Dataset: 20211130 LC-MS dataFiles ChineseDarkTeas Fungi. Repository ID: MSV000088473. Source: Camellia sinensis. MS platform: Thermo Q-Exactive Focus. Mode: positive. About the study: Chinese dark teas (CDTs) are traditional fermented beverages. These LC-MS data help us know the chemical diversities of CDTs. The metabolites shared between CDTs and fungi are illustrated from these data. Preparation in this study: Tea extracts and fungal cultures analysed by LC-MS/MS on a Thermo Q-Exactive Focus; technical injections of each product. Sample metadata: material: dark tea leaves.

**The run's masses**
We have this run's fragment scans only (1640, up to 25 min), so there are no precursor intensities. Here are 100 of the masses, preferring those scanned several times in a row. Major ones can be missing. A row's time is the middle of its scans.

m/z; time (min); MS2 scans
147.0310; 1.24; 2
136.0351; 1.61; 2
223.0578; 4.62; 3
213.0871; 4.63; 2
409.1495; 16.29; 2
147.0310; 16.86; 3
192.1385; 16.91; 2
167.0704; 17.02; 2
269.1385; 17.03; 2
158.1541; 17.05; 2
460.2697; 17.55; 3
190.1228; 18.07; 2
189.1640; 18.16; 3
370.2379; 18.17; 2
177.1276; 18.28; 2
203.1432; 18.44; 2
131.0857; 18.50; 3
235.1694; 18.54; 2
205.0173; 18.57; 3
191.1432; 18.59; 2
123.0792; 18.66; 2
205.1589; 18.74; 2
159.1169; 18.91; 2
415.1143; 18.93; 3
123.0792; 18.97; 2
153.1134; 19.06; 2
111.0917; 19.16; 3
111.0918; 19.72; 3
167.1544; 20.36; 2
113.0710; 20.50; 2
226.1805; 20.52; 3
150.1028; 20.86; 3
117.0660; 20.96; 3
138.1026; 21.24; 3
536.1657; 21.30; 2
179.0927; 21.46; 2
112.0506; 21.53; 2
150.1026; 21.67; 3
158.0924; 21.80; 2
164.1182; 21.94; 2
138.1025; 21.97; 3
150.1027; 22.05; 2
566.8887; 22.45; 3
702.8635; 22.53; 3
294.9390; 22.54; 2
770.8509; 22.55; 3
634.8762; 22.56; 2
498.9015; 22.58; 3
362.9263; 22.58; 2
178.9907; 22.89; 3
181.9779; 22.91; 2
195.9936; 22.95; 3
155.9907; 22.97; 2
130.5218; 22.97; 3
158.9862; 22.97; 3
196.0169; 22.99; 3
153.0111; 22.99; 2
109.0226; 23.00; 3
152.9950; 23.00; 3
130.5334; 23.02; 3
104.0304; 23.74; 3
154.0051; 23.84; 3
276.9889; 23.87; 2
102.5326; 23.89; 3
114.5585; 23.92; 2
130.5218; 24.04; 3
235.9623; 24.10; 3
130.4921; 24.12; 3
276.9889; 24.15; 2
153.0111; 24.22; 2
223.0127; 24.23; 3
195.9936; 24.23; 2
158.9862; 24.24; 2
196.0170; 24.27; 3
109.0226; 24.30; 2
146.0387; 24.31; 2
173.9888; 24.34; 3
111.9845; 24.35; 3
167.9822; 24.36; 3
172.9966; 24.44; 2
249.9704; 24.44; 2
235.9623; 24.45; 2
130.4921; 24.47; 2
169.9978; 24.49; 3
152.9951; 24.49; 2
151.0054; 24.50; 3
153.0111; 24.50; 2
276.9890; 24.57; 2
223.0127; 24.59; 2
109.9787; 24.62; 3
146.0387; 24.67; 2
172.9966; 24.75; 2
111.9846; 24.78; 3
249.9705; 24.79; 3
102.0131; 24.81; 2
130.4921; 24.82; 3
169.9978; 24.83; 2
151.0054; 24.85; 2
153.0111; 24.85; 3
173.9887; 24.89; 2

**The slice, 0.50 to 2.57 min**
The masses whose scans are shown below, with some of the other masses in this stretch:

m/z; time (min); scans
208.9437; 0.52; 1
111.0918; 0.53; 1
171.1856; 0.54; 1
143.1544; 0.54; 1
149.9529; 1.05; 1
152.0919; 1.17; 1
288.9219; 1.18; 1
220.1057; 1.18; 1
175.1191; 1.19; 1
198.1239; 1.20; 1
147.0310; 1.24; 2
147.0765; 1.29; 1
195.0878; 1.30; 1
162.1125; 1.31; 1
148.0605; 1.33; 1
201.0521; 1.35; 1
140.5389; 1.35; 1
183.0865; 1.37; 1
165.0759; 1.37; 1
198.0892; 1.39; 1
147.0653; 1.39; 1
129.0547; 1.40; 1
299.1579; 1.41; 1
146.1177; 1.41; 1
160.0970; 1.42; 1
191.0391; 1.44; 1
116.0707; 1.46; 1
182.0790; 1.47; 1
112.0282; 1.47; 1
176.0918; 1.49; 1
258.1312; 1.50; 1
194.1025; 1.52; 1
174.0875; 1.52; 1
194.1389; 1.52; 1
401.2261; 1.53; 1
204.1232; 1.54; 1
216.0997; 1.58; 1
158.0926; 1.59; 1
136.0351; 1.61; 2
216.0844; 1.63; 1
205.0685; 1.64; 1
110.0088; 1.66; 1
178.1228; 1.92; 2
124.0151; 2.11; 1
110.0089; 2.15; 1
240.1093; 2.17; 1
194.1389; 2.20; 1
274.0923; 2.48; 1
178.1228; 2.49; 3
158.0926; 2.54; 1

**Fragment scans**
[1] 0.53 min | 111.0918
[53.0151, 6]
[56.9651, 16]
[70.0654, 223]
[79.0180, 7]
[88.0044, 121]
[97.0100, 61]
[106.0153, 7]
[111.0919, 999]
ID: Ion formula C6H11N2+; adduct and structure open. Confidence 1.00.
Annotated peaks:
  m/z 111.0919 C6H11N2+ precursor
  m/z 70.0654 C4H8N+ (C2H3N lost)

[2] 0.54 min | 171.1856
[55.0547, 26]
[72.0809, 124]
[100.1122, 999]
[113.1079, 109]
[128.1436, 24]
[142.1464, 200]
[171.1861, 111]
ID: Ion formula C10H23N2+; adduct and structure open. Confidence 1.00.
Annotated peaks:
  m/z 171.1861 C10H23N2+ precursor
  m/z 113.1079 C6H13N2+ (C4H10 lost)
  m/z 100.1122 C6H14N+ (C4H9N lost)
  m/z 72.0809 C4H10N+ (C6H13N lost)

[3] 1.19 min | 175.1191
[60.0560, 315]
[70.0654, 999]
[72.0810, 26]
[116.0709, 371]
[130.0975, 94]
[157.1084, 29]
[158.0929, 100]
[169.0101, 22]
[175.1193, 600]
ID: [M+H]+ of Arginine (C6H14N4O2); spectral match. N=C(N)NCCCC(N)C(=O)O.
Annotated peaks:
  m/z 175.1193 C6H15N4O2+ precursor
  m/z 158.0929 C6H12N3O2+ (NH3 lost)
  m/z 130.0975 C5H12N3O+ (CH3NO lost)
  m/z 116.0709 C5H10NO2+ from *CCCC(N)C(=O)O
  m/z 72.0810 C4H10N+ (C2H5N3O2 lost)
  m/z 70.0654 C4H8N+ (C2H7N3O2 lost)

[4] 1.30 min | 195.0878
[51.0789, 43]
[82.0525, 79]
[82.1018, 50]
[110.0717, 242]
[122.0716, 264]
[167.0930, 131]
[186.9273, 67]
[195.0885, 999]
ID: [M+H]+ of C8H10N4O2; a weak lead is Cyclo(-Gly-His), O=C1CNC(=O)C(Cc2cnc[nH]2)N1 or something close to it. Confidence 0.60. Class: Carboxylic acids and derivatives.
Annotated peaks:
  m/z 195.0885 C8H11N4O2+ precursor
  m/z 167.0930 C7H11N4O+ (CO lost)
  m/z 122.0716 C6H8N3+ (C2H3NO2 lost)
  m/z 110.0717 C5H8N3+ (C3H3NO2 lost)

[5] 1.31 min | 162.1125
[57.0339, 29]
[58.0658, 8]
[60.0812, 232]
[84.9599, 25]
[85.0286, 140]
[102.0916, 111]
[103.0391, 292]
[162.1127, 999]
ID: Ion formula C7H16NO3+; adduct and structure open. Confidence 1.00. Class: Organonitrogen compounds.
Annotated peaks:
  m/z 162.1127 C7H16NO3+ precursor
  m/z 103.0391 C4H7O3+ (C3H9N lost)
  m/z 102.0916 C5H12NO+ (C2H4O2 lost)
  m/z 85.0286 C4H5O2+
  m/z 60.0812 C3H10N+ (C4H6O3 lost)
  m/z 57.0339 C3H5O+ (C4H11NO2 lost)

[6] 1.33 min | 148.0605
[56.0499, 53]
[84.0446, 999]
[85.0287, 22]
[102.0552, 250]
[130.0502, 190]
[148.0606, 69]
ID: glutamic acid, C5H9NO4, [M+H]+, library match (level 2). SMILES NC(CCC(=O)O)C(=O)O.
Annotated peaks:
  m/z 148.0606 C5H10NO4+ precursor
  m/z 130.0502 C5H8NO3+ (H2O lost)
  m/z 102.0552 C4H8NO2+ (CH2O2 lost)
  m/z 85.0287 C4H5O2+ (CH5NO2 lost)
  m/z 84.0446 C4H6NO+ (CH2O2 + H2O lost)
  m/z 56.0499 C3H6N+ (C2H4O4 lost)

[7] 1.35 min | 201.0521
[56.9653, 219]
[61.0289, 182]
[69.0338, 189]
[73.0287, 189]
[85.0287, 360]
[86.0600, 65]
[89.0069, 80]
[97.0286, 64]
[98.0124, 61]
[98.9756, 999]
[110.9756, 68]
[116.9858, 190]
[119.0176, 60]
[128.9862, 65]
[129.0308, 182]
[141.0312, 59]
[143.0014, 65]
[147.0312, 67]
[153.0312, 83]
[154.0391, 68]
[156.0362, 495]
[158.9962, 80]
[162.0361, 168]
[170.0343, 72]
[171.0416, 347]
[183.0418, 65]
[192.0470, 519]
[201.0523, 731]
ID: Reads as calcium adduct ion (CaC4H14N2O3Na+). Confidence 0.50.

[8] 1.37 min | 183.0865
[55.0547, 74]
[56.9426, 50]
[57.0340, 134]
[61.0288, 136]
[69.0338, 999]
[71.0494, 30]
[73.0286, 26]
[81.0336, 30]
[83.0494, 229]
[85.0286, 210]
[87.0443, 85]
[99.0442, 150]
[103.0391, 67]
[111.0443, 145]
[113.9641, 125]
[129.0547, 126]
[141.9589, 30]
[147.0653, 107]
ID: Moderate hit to Mannitol, OCC(O)C(O)C(O)C(O)CO; C6H14O6 as [M+H]+. The formula is firmer than the structure. Class: Organic oxygen compounds / Organooxygen compounds.
Annotated peaks:
  m/z 147.0653 C6H11O4+ (2 H2O lost)
  m/z 129.0547 C6H9O3+ (3 H2O lost)
  m/z 111.0443 C6H7O2+
  m/z 103.0391 C4H7O3+
  m/z 99.0442 C5H7O2+
  m/z 87.0443 C4H7O2+
  m/z 85.0286 C4H5O2+
  m/z 83.0494 C5H7O+
  m/z 81.0336 C5H5O+
  m/z 73.0286 C3H5O2+
  m/z 71.0494 C4H7O+
  m/z 69.0338 C4H5O+
  m/z 61.0288 C2H5O2+ (C4H10O4 lost)
  m/z 57.0340 C3H5O+
  m/z 55.0547 C4H7+

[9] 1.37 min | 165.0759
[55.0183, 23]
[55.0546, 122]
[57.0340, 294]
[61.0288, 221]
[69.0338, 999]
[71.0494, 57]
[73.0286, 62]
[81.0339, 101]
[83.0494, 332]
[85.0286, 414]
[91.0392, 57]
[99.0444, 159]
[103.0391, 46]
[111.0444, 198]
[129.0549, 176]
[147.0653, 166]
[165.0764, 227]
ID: Appears at about the same time as scan 8, and together they fit one molecule, C6H14O6, as [M+H]+ there and [M+H-H2O]+ here. So this ion is probably C6H13O5+.
Annotated peaks:
  m/z 165.0764 C6H13O5+ precursor
  m/z 147.0653 C6H11O4+ (H2O lost)
  m/z 129.0549 C6H9O3+ (2 H2O lost)
  m/z 111.0444 C6H7O2+ (3 H2O lost)
  m/z 103.0391 C4H7O3+ (C2H6O2 lost)
  m/z 99.0444 C5H7O2+
  m/z 91.0392 C3H7O3+ (C3H6O2 lost)
  m/z 85.0286 C4H5O2+
  m/z 83.0494 C5H7O+
  m/z 81.0339 C5H5O+
  m/z 73.0286 C3H5O2+ (C3H8O3 lost)
  m/z 71.0494 C4H7O+ (C2H6O4 lost)
  m/z 69.0338 C4H5O+
  m/z 61.0288 C2H5O2+ (C4H8O3 lost)
  m/z 57.0340 C3H5O+ (C3H8O4 lost)
  m/z 55.0546 C4H7+ (C2H6O5 lost)

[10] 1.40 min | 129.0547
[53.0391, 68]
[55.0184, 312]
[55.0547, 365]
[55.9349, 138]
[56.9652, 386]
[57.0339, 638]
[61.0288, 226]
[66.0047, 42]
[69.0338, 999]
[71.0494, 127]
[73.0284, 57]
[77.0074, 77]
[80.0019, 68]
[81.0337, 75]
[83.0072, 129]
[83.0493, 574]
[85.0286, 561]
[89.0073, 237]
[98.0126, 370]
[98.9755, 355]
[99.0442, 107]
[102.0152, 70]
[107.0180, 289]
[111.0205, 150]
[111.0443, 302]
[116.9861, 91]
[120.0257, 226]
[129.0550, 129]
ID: Ion formula C6H9O3+; adduct and structure open. Possibly formed in the source. Confidence 1.00.
Annotated peaks:
  m/z 129.0550 C6H9O3+ precursor
  m/z 111.0443 C6H7O2+ (H2O lost)
  m/z 99.0442 C5H7O2+ (CH2O lost)
  m/z 85.0286 C4H5O2+ (C2H4O lost)
  m/z 83.0493 C5H7O+ (CH2O2 lost)
  m/z 81.0337 C5H5O+ (CH4O2 lost)
  m/z 73.0284 C3H5O2+ (C3H4O lost)
  m/z 71.0494 C4H7O+ (C2H2O2 lost)
  m/z 69.0338 C4H5O+ (C2H4O2 lost)
  m/z 61.0288 C2H5O2+ (C4H4O lost)
  m/z 57.0339 C3H5O+ (C3H4O2 lost)
  m/z 55.0547 C4H7+ (C2H2O3 lost)
  m/z 55.0184 C3H3O+ (C3H6O2 lost)
  m/z 53.0391 C4H5+ (C2H4O3 lost)

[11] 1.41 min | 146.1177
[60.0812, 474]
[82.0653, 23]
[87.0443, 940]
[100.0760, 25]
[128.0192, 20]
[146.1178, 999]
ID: Ion formula C7H16NO2+; adduct and structure open. Confidence 1.00.
Possible structures for C7H16NO2 [M]+ (probability):
  Acetylcholine, CC(=O)OCC[N+](C)(C)C, p=0.40
  Deoxycarnitine, C[N+](C)(C)CCCC(=O)O, p=0.13
  not listed, p=0.47
Annotated peaks:
  m/z 146.1178 C7H16NO2+ precursor
  m/z 87.0443 C4H7O2+ (C3H9N lost)
  m/z 60.0812 C3H10N+ (C4H6O2 lost)

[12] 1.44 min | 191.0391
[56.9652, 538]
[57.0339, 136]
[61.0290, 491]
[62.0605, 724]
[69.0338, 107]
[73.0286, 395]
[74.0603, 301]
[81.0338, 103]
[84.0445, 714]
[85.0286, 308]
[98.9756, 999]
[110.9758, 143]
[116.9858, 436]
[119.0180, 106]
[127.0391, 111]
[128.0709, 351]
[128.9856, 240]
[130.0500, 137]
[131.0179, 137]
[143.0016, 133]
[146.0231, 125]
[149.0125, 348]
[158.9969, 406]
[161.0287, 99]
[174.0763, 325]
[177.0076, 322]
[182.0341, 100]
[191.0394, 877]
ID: Reads as inorganic or metal-containing ion. This scan alone may not settle the call. Confidence 0.78.

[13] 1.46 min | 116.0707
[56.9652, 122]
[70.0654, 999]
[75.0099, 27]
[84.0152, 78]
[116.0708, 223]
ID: Ion formula C5H10NO2+; adduct and structure open. Possibly formed in the source. Confidence 1.00.
Annotated peaks:
  m/z 116.0708 C5H10NO2+ precursor
  m/z 70.0654 C4H8N+ (CH2O2 lost)

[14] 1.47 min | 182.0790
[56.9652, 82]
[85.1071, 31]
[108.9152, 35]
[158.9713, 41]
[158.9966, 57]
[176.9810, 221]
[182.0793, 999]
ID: Ion formula C7H13NNaO3+; adduct and structure open. Another ion of the same compound would help confirm this.

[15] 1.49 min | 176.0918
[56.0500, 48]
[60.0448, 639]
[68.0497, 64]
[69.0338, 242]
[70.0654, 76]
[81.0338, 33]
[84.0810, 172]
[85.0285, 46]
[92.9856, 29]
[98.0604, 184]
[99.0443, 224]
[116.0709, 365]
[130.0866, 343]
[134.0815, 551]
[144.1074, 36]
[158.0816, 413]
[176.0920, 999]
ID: Ion formula C7H14NO4+; adduct and structure open. Confidence 1.00.
Annotated peaks:
  m/z 176.0920 C7H14NO4+ precursor
  m/z 158.0816 C7H12NO3+ (H2O lost)
  m/z 134.0815 C5H12NO3+ (C2H2O lost)
  m/z 130.0866 C6H12NO2+ (CH2O2 lost)
  m/z 116.0709 C5H10NO2+ (C2H4O2 lost)
  m/z 99.0443 C5H7O2+ (C2H7NO2 lost)
  m/z 98.0604 C5H8NO+ (C2H6O3 lost)
  m/z 85.0285 C4H5O2+ (C3H9NO2 lost)
  m/z 84.0810 C5H10N+ (C2H4O4 lost)
  m/z 81.0338 C5H5O+
  m/z 70.0654 C4H8N+ (C3H6O4 lost)
  m/z 69.0338 C4H5O+ (C3H9NO3 lost)
  m/z 68.0497 C4H6N+ (C3H8O4 lost)
  m/z 60.0448 C2H6NO+ (C5H8O3 lost)
  m/z 56.0500 C3H6N+ (C4H8O4 lost)

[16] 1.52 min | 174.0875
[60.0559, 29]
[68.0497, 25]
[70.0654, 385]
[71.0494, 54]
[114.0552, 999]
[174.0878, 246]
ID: [M+H]+ of C6H11N3O3; best candidate, uncertain: 2-oxoarginine, N=C(N)NCCCC(=O)C(=O)O. Confidence 0.70. Class: Carboxylic acids and derivatives.
Possible structures for C6H11N3O3 [M+H]+ (probability):
  2-oxoarginine, N=C(N)NCCCC(=O)C(=O)O, p=0.70
  not listed, p=0.30
Annotated peaks:
  m/z 174.0878 C6H12N3O3+ precursor
  m/z 114.0552 C5H8NO2+ (CH4N2O lost)
  m/z 71.0494 C4H7O+ (C2H5N3O2 lost)
  m/z 70.0654 C4H8N+ (C2H4N2O3 lost)

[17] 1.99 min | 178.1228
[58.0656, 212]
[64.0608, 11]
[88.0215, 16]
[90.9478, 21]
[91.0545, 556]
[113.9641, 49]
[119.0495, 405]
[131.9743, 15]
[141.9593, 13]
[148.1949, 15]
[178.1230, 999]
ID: Ion formula C11H16NO+; adduct and structure open. Confidence 1.00.
Possible structures for C11H16NO [M]+ (probability):
  (3-formylphenyl)methyl-trimethylazanium, C[N+](C)(C)Cc1cccc(C=O)c1, p=0.34
  (2-formylphenyl)methyl-trimethylazanium, C[N+](C)(C)Cc1ccccc1C=O, p=0.27
  trimethyl(phenacyl)azanium, C[N+](C)(C)CC(=O)c1ccccc1, p=0.16
  (4-formylphenyl)methyl-trimethylazanium, C[N+](C)(C)Cc1ccc(C=O)cc1, p=0.04
  not listed, p=0.19
Annotated peaks:
  m/z 178.1230 C11H16NO+ precursor
  m/z 119.0495 C8H7O+ (C3H9N lost)
  m/z 91.0545 C7H7+ (C4H9NO lost)
  m/z 58.0656 C3H8N+ (C8H8O lost)

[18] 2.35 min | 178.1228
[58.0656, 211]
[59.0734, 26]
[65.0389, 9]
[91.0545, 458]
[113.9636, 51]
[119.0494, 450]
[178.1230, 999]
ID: Ion formula C11H16NO+; adduct and structure open. Confidence 1.00.
Possible structures for C11H16NO [M]+ (probability):
  (3-formylphenyl)methyl-trimethylazanium, C[N+](C)(C)Cc1cccc(C=O)c1, p=0.34
  (2-formylphenyl)methyl-trimethylazanium, C[N+](C)(C)Cc1ccccc1C=O, p=0.27
  trimethyl(phenacyl)azanium, C[N+](C)(C)CC(=O)c1ccccc1, p=0.16
  (4-formylphenyl)methyl-trimethylazanium, C[N+](C)(C)Cc1ccc(C=O)cc1, p=0.04
  not listed, p=0.19
Annotated peaks:
  m/z 178.1230 C11H16NO+ precursor
  m/z 119.0494 C8H7O+ (C3H9N lost)
  m/z 91.0545 C7H7+ (C4H9NO lost)
  m/z 58.0656 C3H8N+ (C8H8O lost)

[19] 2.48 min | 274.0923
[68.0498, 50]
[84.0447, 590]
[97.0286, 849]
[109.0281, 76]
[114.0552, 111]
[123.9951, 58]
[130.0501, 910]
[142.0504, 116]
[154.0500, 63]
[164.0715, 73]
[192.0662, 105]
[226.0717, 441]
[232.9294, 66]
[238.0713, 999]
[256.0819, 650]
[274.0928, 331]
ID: Ion formula C11H16NO7+; adduct and structure open. Confidence 0.99. Class: Carboxylic acids and derivatives.
Possible structures for C11H17NO8 [M+H-H2O]+ (probability):
  N-Fructosyl pyroglutamate, O=C(O)C1CCC(=O)N1CC1(O)OC(CO)C(O)C1O, p=0.12
  O=C(O)C1CCC(=O)N1CC1(O)OCC(O)C(O)C1O, p=0.07
  O=C(CN1C(=O)CCC1C(=O)O)C(O)C(O)C(O)CO, p=0.04
  not listed, p=0.77
Annotated peaks:
  m/z 274.0928 C11H16NO7+ precursor
  m/z 256.0819 C11H14NO6+ (H2O lost)
  m/z 238.0713 C11H12NO5+ (2 H2O lost)
  m/z 226.0717 C10H12NO5+ (CH4O2 lost)
  m/z 192.0662 C10H10NO3+
  m/z 164.0715 C9H10NO2+ (C2H6O5 lost)
  m/z 154.0500 C7H8NO3+ (C4H8O4 lost)
  m/z 142.0504 C6H8NO3+ (C5H8O4 lost)
  m/z 130.0501 C5H8NO3+ (C6H8O4 lost)
  m/z 114.0552 C5H8NO2+ (C6H8O5 lost)
  m/z 109.0281 C6H5O2+ (C5H11NO5 lost)
  m/z 97.0286 C5H5O2+ (C6H11NO5 lost)
  m/z 84.0447 C4H6NO+ (C7H10O6 lost)
  m/z 68.0498 C4H6N+

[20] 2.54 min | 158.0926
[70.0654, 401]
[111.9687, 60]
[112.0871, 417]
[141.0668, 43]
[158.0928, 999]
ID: Likely formula C6H11N3O2 ([M+H]+, ion C6H12N3O2+). Confidence 0.97. Class: Carboxylic acids and derivatives.
Possible structures for C6H11N3O2 [M+H]+ (probability):
  2-amino-5-(cyanoamino)pentanoic acid, N#CNCCCC(N)C(=O)O, p=0.21
  NC1=NCCCC(C(=O)O)N1, p=0.21
  2-amino-2-(propyliminomethylimino)acetic acid, CCCN=CN=C(N)C(=O)O, p=0.04
  not listed, p=0.54
Annotated peaks:
  m/z 158.0928 C6H12N3O2+ precursor
  m/z 141.0668 C6H9N2O2+ (NH3 lost)
  m/z 112.0871 C5H10N3+ (CH2O2 lost)
  m/z 70.0654 C4H8N+ (C2H4N2O2 lost)

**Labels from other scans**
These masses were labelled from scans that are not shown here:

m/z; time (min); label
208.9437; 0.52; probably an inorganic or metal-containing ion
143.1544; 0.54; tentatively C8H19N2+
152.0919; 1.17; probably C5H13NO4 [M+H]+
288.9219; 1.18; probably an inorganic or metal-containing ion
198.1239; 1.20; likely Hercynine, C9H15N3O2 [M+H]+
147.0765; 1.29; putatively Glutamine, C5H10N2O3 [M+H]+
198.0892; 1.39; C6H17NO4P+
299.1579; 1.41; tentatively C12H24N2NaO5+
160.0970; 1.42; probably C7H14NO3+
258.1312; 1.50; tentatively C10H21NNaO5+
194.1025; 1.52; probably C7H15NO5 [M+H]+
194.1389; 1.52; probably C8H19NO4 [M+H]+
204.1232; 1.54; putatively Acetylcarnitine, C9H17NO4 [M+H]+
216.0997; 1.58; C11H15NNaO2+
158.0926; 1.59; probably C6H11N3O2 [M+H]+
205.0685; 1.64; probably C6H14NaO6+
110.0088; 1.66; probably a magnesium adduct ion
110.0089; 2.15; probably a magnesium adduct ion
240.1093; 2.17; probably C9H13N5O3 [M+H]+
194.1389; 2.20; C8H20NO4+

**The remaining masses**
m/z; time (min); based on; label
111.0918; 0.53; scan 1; C6H11N2+
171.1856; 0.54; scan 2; C10H23N2+
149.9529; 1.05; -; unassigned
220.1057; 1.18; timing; probably [M+Na]+ of the molecule that gives 198.1239 (likely Hercynine)
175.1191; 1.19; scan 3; putatively Arginine, C6H14N4O2 [M+H]+
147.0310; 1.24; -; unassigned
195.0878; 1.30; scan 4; tentatively Cyclo(-Gly-His) or an isomer, C8H10N4O2 [M+H]+
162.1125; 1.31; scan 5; C7H16NO3+
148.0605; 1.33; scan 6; putatively glutamic acid, C5H9NO4 [M+H]+
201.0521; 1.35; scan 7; probably a calcium adduct ion
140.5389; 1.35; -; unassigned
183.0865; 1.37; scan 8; tentatively Mannitol or an isomer, C6H14O6 [M+H]+
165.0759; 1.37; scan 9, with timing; probably [M+H-H2O]+ of the molecule that gives 183.0865 (tentatively Mannitol or an isomer)
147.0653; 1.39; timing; probably [M+H-2H2O]+ of the molecule that gives 183.0865 (tentatively Mannitol or an isomer)
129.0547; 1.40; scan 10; C6H9O3+
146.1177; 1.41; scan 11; C7H16NO2+
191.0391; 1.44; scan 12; probably an inorganic or metal-containing ion
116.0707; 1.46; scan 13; C5H10NO2+
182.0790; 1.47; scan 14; probably C7H13NNaO3+
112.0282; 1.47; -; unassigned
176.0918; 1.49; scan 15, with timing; probably [M+H-H2O]+ of the molecule that gives 194.1025 (C7H15NO5)
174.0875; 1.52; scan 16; tentatively 2-oxoarginine, C6H11N3O3 [M+H]+
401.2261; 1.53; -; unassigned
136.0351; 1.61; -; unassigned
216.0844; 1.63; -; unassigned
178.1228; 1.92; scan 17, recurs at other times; C11H16NO+ (perhaps background, or a peak's tail)
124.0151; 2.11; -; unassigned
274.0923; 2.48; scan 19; C11H16NO7+
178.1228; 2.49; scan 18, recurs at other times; C11H16NO+ (perhaps background, or a peak's tail)
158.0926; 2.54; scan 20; probably C6H11N3O2 [M+H]+

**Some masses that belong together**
- At 1.20 min, 2 masses probably come from one molecule, likely Hercynine (C9H15N3O2): 198.1239 [M+H]+ and 220.1057 [M+Na]+.
- At 1.37 min, 3 masses probably come from one molecule, tentatively Mannitol or an isomer (C6H14O6): 183.0865 [M+H]+, 165.0759 [M+H-H2O]+ and 147.0653 [M+H-2H2O]+.
- At 1.52 min, 2 masses probably come from one molecule, C7H15NO5: 194.1025 [M+H]+ and 176.0918 [M+H-H2O]+.